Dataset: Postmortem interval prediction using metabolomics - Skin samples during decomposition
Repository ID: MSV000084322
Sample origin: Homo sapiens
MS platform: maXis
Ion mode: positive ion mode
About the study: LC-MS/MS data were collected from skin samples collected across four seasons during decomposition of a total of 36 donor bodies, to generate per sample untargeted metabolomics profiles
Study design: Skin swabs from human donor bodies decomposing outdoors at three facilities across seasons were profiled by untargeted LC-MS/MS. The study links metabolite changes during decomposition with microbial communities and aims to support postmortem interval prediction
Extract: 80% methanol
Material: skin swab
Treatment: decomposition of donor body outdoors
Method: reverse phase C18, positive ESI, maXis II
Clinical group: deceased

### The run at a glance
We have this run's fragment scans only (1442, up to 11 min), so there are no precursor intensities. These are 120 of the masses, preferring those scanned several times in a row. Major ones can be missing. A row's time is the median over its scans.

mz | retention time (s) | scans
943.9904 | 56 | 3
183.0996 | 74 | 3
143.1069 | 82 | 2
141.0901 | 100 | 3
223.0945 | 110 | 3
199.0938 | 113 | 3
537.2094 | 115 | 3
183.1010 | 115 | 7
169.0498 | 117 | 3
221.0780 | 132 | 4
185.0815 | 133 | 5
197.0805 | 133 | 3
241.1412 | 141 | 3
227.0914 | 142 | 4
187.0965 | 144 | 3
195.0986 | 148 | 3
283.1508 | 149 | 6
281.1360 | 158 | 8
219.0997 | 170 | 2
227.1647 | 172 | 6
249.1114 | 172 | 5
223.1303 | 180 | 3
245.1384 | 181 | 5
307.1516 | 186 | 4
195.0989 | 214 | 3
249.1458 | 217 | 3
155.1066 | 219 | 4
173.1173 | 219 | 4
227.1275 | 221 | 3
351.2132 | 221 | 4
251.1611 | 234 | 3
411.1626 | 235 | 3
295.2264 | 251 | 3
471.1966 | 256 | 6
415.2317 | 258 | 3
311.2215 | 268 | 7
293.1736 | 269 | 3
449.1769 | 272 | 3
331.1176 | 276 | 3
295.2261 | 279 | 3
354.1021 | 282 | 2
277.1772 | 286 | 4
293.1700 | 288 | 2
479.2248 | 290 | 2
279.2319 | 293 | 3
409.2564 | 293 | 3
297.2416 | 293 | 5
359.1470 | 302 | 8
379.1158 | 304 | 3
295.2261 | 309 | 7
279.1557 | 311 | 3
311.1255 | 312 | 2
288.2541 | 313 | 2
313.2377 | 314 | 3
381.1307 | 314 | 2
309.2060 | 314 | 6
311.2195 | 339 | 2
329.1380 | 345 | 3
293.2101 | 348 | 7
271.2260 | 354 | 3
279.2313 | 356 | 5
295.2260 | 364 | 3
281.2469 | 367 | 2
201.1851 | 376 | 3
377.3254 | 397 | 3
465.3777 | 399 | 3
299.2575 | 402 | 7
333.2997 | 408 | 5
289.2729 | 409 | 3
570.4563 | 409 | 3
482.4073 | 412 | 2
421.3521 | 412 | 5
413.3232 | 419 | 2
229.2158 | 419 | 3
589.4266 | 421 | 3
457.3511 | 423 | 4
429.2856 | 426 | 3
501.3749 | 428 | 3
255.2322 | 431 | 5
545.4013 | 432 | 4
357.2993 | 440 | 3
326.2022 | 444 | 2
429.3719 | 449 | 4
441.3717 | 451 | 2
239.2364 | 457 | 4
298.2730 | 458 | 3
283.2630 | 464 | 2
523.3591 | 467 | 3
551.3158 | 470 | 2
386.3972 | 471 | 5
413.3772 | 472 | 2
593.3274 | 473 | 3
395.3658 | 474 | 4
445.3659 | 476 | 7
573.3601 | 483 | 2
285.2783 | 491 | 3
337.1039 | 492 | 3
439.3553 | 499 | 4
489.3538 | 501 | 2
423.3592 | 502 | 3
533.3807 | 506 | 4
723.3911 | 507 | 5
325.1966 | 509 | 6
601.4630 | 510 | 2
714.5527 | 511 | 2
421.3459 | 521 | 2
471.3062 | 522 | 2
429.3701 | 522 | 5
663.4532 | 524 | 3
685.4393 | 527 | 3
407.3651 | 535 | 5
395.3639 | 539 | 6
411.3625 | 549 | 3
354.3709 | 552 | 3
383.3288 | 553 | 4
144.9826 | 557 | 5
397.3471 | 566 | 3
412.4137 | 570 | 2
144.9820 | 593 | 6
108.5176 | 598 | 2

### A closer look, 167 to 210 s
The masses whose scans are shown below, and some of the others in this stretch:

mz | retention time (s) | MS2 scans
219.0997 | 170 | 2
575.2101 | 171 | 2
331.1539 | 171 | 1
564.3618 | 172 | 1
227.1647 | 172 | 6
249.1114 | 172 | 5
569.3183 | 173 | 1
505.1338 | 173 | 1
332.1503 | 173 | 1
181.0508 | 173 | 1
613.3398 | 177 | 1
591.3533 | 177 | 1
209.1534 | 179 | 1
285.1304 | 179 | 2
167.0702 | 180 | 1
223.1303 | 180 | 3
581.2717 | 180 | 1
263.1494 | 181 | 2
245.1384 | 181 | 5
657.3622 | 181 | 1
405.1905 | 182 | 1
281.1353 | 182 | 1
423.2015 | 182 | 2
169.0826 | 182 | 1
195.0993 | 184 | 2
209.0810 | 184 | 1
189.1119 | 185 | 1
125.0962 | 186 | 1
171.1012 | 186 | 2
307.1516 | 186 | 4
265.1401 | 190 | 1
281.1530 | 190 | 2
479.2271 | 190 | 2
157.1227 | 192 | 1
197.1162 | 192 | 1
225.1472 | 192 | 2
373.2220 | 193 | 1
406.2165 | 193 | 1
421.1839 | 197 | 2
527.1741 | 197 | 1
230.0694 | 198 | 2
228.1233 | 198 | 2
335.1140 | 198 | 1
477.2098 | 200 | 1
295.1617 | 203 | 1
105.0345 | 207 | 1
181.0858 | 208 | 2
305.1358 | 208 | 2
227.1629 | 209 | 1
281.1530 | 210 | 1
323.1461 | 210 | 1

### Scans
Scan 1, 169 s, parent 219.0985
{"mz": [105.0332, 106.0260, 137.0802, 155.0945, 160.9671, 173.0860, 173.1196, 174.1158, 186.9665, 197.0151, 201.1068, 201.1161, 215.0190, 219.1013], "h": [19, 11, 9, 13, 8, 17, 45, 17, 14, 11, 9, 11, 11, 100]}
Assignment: Ion formula probably C13H15O3+. This scan alone may not settle the call. Some main peaks are unassigned, so the spectrum may be mixed.

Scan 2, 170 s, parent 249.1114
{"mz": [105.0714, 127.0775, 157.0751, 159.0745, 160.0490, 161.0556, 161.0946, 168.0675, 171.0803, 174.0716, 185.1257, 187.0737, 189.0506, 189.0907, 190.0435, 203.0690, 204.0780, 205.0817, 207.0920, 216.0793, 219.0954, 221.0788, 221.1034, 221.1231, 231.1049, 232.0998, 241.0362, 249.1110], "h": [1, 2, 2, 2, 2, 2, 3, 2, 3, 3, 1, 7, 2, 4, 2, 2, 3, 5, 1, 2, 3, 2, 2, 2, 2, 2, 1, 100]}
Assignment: Mass differences fit C2H6O to 203.0690, C2H4O2 to 189.0907. Ion formula probably C14H17O4+.

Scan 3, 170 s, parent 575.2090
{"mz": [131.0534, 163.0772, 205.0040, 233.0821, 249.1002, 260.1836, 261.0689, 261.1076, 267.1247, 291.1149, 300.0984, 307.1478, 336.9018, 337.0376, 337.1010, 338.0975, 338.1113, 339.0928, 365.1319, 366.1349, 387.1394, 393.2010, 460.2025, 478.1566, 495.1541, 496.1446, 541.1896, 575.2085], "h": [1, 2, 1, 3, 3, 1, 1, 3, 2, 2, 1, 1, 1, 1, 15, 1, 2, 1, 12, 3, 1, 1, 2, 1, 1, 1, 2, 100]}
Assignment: Ion formula probably C27H36NaO12+. This scan alone may not settle the call.

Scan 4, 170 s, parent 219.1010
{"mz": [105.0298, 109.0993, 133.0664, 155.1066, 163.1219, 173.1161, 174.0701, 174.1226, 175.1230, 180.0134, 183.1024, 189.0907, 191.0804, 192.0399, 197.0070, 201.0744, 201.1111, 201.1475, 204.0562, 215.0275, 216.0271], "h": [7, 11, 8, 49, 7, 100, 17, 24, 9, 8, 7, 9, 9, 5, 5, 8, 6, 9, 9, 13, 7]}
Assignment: Ion formula probably C13H15O3+. This scan alone may not settle the call. Some main peaks are unassigned, so the spectrum may be mixed.

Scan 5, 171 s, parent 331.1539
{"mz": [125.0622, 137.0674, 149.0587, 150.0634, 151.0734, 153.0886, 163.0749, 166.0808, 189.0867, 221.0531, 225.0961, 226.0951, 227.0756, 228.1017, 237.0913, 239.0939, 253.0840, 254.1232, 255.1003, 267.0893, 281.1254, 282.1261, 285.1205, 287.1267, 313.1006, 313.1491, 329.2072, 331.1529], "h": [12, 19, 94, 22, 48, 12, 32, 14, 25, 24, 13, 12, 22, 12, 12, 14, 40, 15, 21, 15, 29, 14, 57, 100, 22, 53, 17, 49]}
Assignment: Ion formula probably C19H23O5+. Some main peaks are unassigned, so the spectrum may be mixed.

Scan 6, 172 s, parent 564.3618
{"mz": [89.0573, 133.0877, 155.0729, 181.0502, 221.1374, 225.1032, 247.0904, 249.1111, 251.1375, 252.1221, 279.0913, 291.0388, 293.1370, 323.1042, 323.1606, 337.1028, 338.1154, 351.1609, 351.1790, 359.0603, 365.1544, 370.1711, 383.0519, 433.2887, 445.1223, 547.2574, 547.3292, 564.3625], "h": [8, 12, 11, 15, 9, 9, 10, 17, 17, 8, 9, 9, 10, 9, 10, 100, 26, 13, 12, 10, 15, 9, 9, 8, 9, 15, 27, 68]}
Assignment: Ion formula probably C24H54NO13+. This scan alone may not settle the call.

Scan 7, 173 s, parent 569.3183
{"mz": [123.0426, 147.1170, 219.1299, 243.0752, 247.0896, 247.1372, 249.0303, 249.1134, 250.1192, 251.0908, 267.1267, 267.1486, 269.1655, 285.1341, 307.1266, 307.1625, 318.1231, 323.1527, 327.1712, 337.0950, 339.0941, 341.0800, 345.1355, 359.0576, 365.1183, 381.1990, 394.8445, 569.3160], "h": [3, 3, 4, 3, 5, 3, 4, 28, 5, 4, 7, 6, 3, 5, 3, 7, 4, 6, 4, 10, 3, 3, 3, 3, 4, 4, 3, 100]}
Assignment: Ion formula probably C24H50NaO13+. This ion alone may not settle the call.

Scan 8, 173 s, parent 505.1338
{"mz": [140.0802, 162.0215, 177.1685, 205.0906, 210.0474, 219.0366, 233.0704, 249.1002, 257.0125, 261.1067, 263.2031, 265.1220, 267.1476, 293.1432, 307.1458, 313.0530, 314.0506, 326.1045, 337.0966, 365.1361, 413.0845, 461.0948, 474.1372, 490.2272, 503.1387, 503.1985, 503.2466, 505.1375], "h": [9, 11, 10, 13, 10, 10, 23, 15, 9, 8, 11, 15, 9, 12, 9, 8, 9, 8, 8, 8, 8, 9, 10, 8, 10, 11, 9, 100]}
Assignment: Ion formula probably C22H26NaO12+. This ion alone may not settle the call.

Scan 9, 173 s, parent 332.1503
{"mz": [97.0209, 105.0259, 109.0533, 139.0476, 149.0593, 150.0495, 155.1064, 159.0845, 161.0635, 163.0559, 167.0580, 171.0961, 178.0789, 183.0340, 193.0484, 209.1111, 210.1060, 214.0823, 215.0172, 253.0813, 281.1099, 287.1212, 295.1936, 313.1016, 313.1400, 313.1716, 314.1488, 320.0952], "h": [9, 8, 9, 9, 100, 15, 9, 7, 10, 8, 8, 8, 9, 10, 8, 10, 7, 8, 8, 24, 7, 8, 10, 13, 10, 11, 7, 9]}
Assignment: Ion formula probably C18H22NO5+.

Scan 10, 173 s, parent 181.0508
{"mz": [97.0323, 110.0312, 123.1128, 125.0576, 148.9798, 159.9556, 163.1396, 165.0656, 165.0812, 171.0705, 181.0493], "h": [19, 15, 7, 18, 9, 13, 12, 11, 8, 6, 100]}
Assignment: Ion formula probably C9H9O4+. This scan alone may not settle the call.

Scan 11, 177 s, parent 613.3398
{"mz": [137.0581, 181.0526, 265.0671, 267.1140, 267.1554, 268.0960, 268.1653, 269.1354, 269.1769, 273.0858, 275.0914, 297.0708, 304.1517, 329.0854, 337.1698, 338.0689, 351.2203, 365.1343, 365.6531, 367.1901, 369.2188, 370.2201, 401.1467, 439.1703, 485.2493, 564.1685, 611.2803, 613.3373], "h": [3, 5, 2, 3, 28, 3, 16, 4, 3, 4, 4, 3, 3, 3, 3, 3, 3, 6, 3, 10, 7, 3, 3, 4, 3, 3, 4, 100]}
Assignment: Likely HO-PEG13-OH, OCCOCCOCCOCCOCCOCCOCCOCCOCCOCCOCCOCCOCCO (C26H54O14, [M+Na]+). Class: Organooxygen compounds. This ion alone may not settle the call.

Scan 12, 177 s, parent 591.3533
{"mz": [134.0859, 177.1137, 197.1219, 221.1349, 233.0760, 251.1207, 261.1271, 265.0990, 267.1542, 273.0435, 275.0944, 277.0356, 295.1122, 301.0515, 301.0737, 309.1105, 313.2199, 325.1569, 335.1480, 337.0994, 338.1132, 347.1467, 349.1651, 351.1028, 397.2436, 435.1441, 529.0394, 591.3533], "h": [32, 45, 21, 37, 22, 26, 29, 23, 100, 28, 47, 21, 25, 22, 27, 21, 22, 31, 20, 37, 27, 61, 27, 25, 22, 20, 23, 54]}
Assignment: Elutes with scan 11, and together they fit one molecule, C26H54O14, as [M+Na]+ there and [M+H]+ here. That would make the ion C26H55O14+.

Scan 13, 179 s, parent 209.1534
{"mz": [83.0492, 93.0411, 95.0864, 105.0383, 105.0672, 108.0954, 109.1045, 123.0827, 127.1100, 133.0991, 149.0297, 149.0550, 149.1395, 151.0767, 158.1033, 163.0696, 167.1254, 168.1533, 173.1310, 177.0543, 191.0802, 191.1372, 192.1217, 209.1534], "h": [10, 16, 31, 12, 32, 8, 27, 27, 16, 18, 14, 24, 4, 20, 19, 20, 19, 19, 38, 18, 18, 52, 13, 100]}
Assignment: Composition C13H21O2+; not identified further. This scan alone may not settle the call. Some main peaks are unassigned, so the spectrum may be mixed.

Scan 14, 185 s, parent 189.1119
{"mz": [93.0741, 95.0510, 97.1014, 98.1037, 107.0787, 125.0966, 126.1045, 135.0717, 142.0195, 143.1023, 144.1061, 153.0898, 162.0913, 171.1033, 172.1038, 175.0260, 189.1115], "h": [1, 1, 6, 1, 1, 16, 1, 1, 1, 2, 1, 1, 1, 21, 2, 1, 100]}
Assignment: Level 2: Azelaic acid | C9H16O4 | [M+H]+ | O=C(O)CCCCCCCC(=O)O. Compound class: Lipids and lipid-like molecules > Fatty Acyls.

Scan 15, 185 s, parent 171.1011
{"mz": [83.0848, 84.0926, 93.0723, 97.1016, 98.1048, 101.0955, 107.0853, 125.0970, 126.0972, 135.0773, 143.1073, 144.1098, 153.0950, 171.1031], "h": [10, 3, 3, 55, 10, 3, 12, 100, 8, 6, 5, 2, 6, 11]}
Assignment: Elutes with scan 14, and the two masses fit one molecule, C9H16O4, as [M+H]+ there and [M+H-H2O]+ here. The ion is then C9H15O3+.

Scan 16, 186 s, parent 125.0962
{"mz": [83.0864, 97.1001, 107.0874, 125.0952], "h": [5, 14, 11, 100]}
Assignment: Composition C8H13O+; not identified further.

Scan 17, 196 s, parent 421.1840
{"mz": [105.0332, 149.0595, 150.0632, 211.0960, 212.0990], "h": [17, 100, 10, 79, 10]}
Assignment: Composition C22H29O8+; not identified further. Class: Benzene and substituted derivatives.

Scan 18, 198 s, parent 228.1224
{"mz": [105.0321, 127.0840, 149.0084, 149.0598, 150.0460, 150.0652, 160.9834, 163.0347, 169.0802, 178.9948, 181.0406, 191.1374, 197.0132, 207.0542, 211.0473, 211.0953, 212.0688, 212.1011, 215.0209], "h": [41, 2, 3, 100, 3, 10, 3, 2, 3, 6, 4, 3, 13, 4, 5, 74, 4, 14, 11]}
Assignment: Mass differences fit NH3 to 211.0953. Likely 2-(2-Hydroxyethoxy)ethyl benzoate, O=C(OCCOCCO)c1ccccc1 (C11H14O4, [M+NH4]+). This scan alone may not settle the call.
Possible structures for C11H14O4 [M+NH4]+ (probability):
  2-(2-Hydroxyethoxy)ethyl benzoate, O=C(OCCOCCO)c1ccccc1 (0.71)
  other (0.29)

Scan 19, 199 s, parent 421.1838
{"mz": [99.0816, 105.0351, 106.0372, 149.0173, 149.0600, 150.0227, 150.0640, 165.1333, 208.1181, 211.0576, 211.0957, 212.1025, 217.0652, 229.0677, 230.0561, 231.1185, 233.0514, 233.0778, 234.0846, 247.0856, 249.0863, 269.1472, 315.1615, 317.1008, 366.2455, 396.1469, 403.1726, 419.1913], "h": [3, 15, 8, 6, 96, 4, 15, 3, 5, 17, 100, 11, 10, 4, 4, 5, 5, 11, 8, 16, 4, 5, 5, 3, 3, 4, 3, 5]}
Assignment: Appears at about the same time as scan 18, and together they fit one molecule, C11H14O4, as [M+NH4]+ there and [2M+H]+ here. So this ion is probably C22H29O8+.

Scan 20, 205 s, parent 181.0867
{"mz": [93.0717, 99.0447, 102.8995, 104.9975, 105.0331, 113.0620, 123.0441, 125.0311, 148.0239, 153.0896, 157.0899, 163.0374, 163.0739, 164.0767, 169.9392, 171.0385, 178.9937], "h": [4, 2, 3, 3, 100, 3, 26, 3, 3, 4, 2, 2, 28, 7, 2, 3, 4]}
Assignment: C10H13O3+; most likely C10H12O3 as [M+H]+. No structure assigned. Class: Benzene and substituted derivatives.
Possible structures for C10H12O3 [M+H]+ (probability):
  3-hydroxypropyl benzoate, O=C(OCCCO)c1ccccc1 (0.43)
  2-hydroxypropyl benzoate, CC(O)COC(=O)c1ccccc1 (0.16)
  other (0.41)

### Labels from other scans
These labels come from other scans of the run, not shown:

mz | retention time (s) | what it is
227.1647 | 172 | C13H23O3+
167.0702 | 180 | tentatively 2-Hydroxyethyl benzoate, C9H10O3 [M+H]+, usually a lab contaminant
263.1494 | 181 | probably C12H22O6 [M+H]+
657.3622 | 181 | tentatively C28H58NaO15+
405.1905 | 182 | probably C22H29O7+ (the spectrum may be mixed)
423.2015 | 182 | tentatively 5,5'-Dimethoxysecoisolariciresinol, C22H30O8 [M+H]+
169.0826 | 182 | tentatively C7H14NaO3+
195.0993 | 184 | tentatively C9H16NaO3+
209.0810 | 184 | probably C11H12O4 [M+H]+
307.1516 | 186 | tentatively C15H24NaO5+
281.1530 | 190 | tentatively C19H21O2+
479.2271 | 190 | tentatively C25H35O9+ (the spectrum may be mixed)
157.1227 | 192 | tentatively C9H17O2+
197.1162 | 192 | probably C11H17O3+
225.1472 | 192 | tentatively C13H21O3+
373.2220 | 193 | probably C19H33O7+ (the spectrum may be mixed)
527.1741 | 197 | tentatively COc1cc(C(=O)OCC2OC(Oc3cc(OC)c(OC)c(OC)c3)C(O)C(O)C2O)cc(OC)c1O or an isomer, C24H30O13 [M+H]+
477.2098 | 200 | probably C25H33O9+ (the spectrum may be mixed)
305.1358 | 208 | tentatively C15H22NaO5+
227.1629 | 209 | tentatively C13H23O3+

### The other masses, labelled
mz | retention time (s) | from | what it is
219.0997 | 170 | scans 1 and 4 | tentatively C13H15O3+ (the spectrum may be mixed)
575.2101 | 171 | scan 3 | tentatively C27H36NaO12+
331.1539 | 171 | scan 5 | tentatively C19H23O5+ (the spectrum may be mixed)
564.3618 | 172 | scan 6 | tentatively C24H54NO13+
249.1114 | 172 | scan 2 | tentatively C14H17O4+
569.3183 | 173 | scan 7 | tentatively C24H50NaO13+
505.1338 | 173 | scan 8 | tentatively C22H26NaO12+
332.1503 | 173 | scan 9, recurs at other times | tentatively C18H22NO5+ (perhaps background, or a peak's tail)
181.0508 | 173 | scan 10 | tentatively C9H9O4+
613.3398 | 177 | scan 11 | likely HO-PEG13-OH, C26H54O14 [M+Na]+, usually a lab contaminant
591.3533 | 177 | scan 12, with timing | probably [M+H]+ of the molecule that gives 613.3398 (likely HO-PEG13-OH), usually a lab contaminant
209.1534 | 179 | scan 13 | probably C13H21O2+ (the spectrum may be mixed)
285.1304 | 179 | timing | probably [M+Na]+ of the molecule that gives 263.1494 (C12H22O6)
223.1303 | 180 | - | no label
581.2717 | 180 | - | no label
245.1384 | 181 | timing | probably [M+H-H2O]+ of the molecule that gives 263.1494 (C12H22O6)
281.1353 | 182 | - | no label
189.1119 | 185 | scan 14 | putatively Azelaic acid, C9H16O4 [M+H]+
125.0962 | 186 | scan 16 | C8H13O+
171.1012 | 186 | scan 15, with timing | probably [M+H-H2O]+ of the molecule that gives 189.1119 (putatively Azelaic acid)
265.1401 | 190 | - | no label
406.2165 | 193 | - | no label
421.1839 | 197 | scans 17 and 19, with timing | probably [2M+H]+ of the molecule that gives 228.1233 (likely 2-(2-Hydroxyethoxy)ethyl benzoate), usually a lab contaminant
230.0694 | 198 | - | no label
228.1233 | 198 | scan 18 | likely 2-(2-Hydroxyethoxy)ethyl benzoate, C11H14O4 [M+NH4]+, usually a lab contaminant
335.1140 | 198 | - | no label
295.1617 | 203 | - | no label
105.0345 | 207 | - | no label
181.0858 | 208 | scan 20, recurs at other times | probably C10H12O3 [M+H]+ (perhaps background, or a peak's tail)
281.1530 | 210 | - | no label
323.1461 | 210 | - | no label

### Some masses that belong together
- At 177 s, 2 masses probably come from one molecule, likely HO-PEG13-OH (C26H54O14), usually a lab contaminant: 613.3398 [M+Na]+ and 591.3533 [M+H]+.
- At 181 s, 3 masses probably come from one molecule, C12H22O6: 263.1494 [M+H]+, 285.1304 [M+Na]+ and 245.1384 [M+H-H2O]+.
- At 185 s, 2 masses probably come from one molecule, putatively Azelaic acid (C9H16O4): 189.1119 [M+H]+ and 171.1012 [M+H-H2O]+.
- At 198 s, 2 masses probably come from one molecule, likely 2-(2-Hydroxyethoxy)ethyl benzoate (C11H14O4), usually a lab contaminant: 228.1233 [M+NH4]+ and 421.1839 [2M+H]+.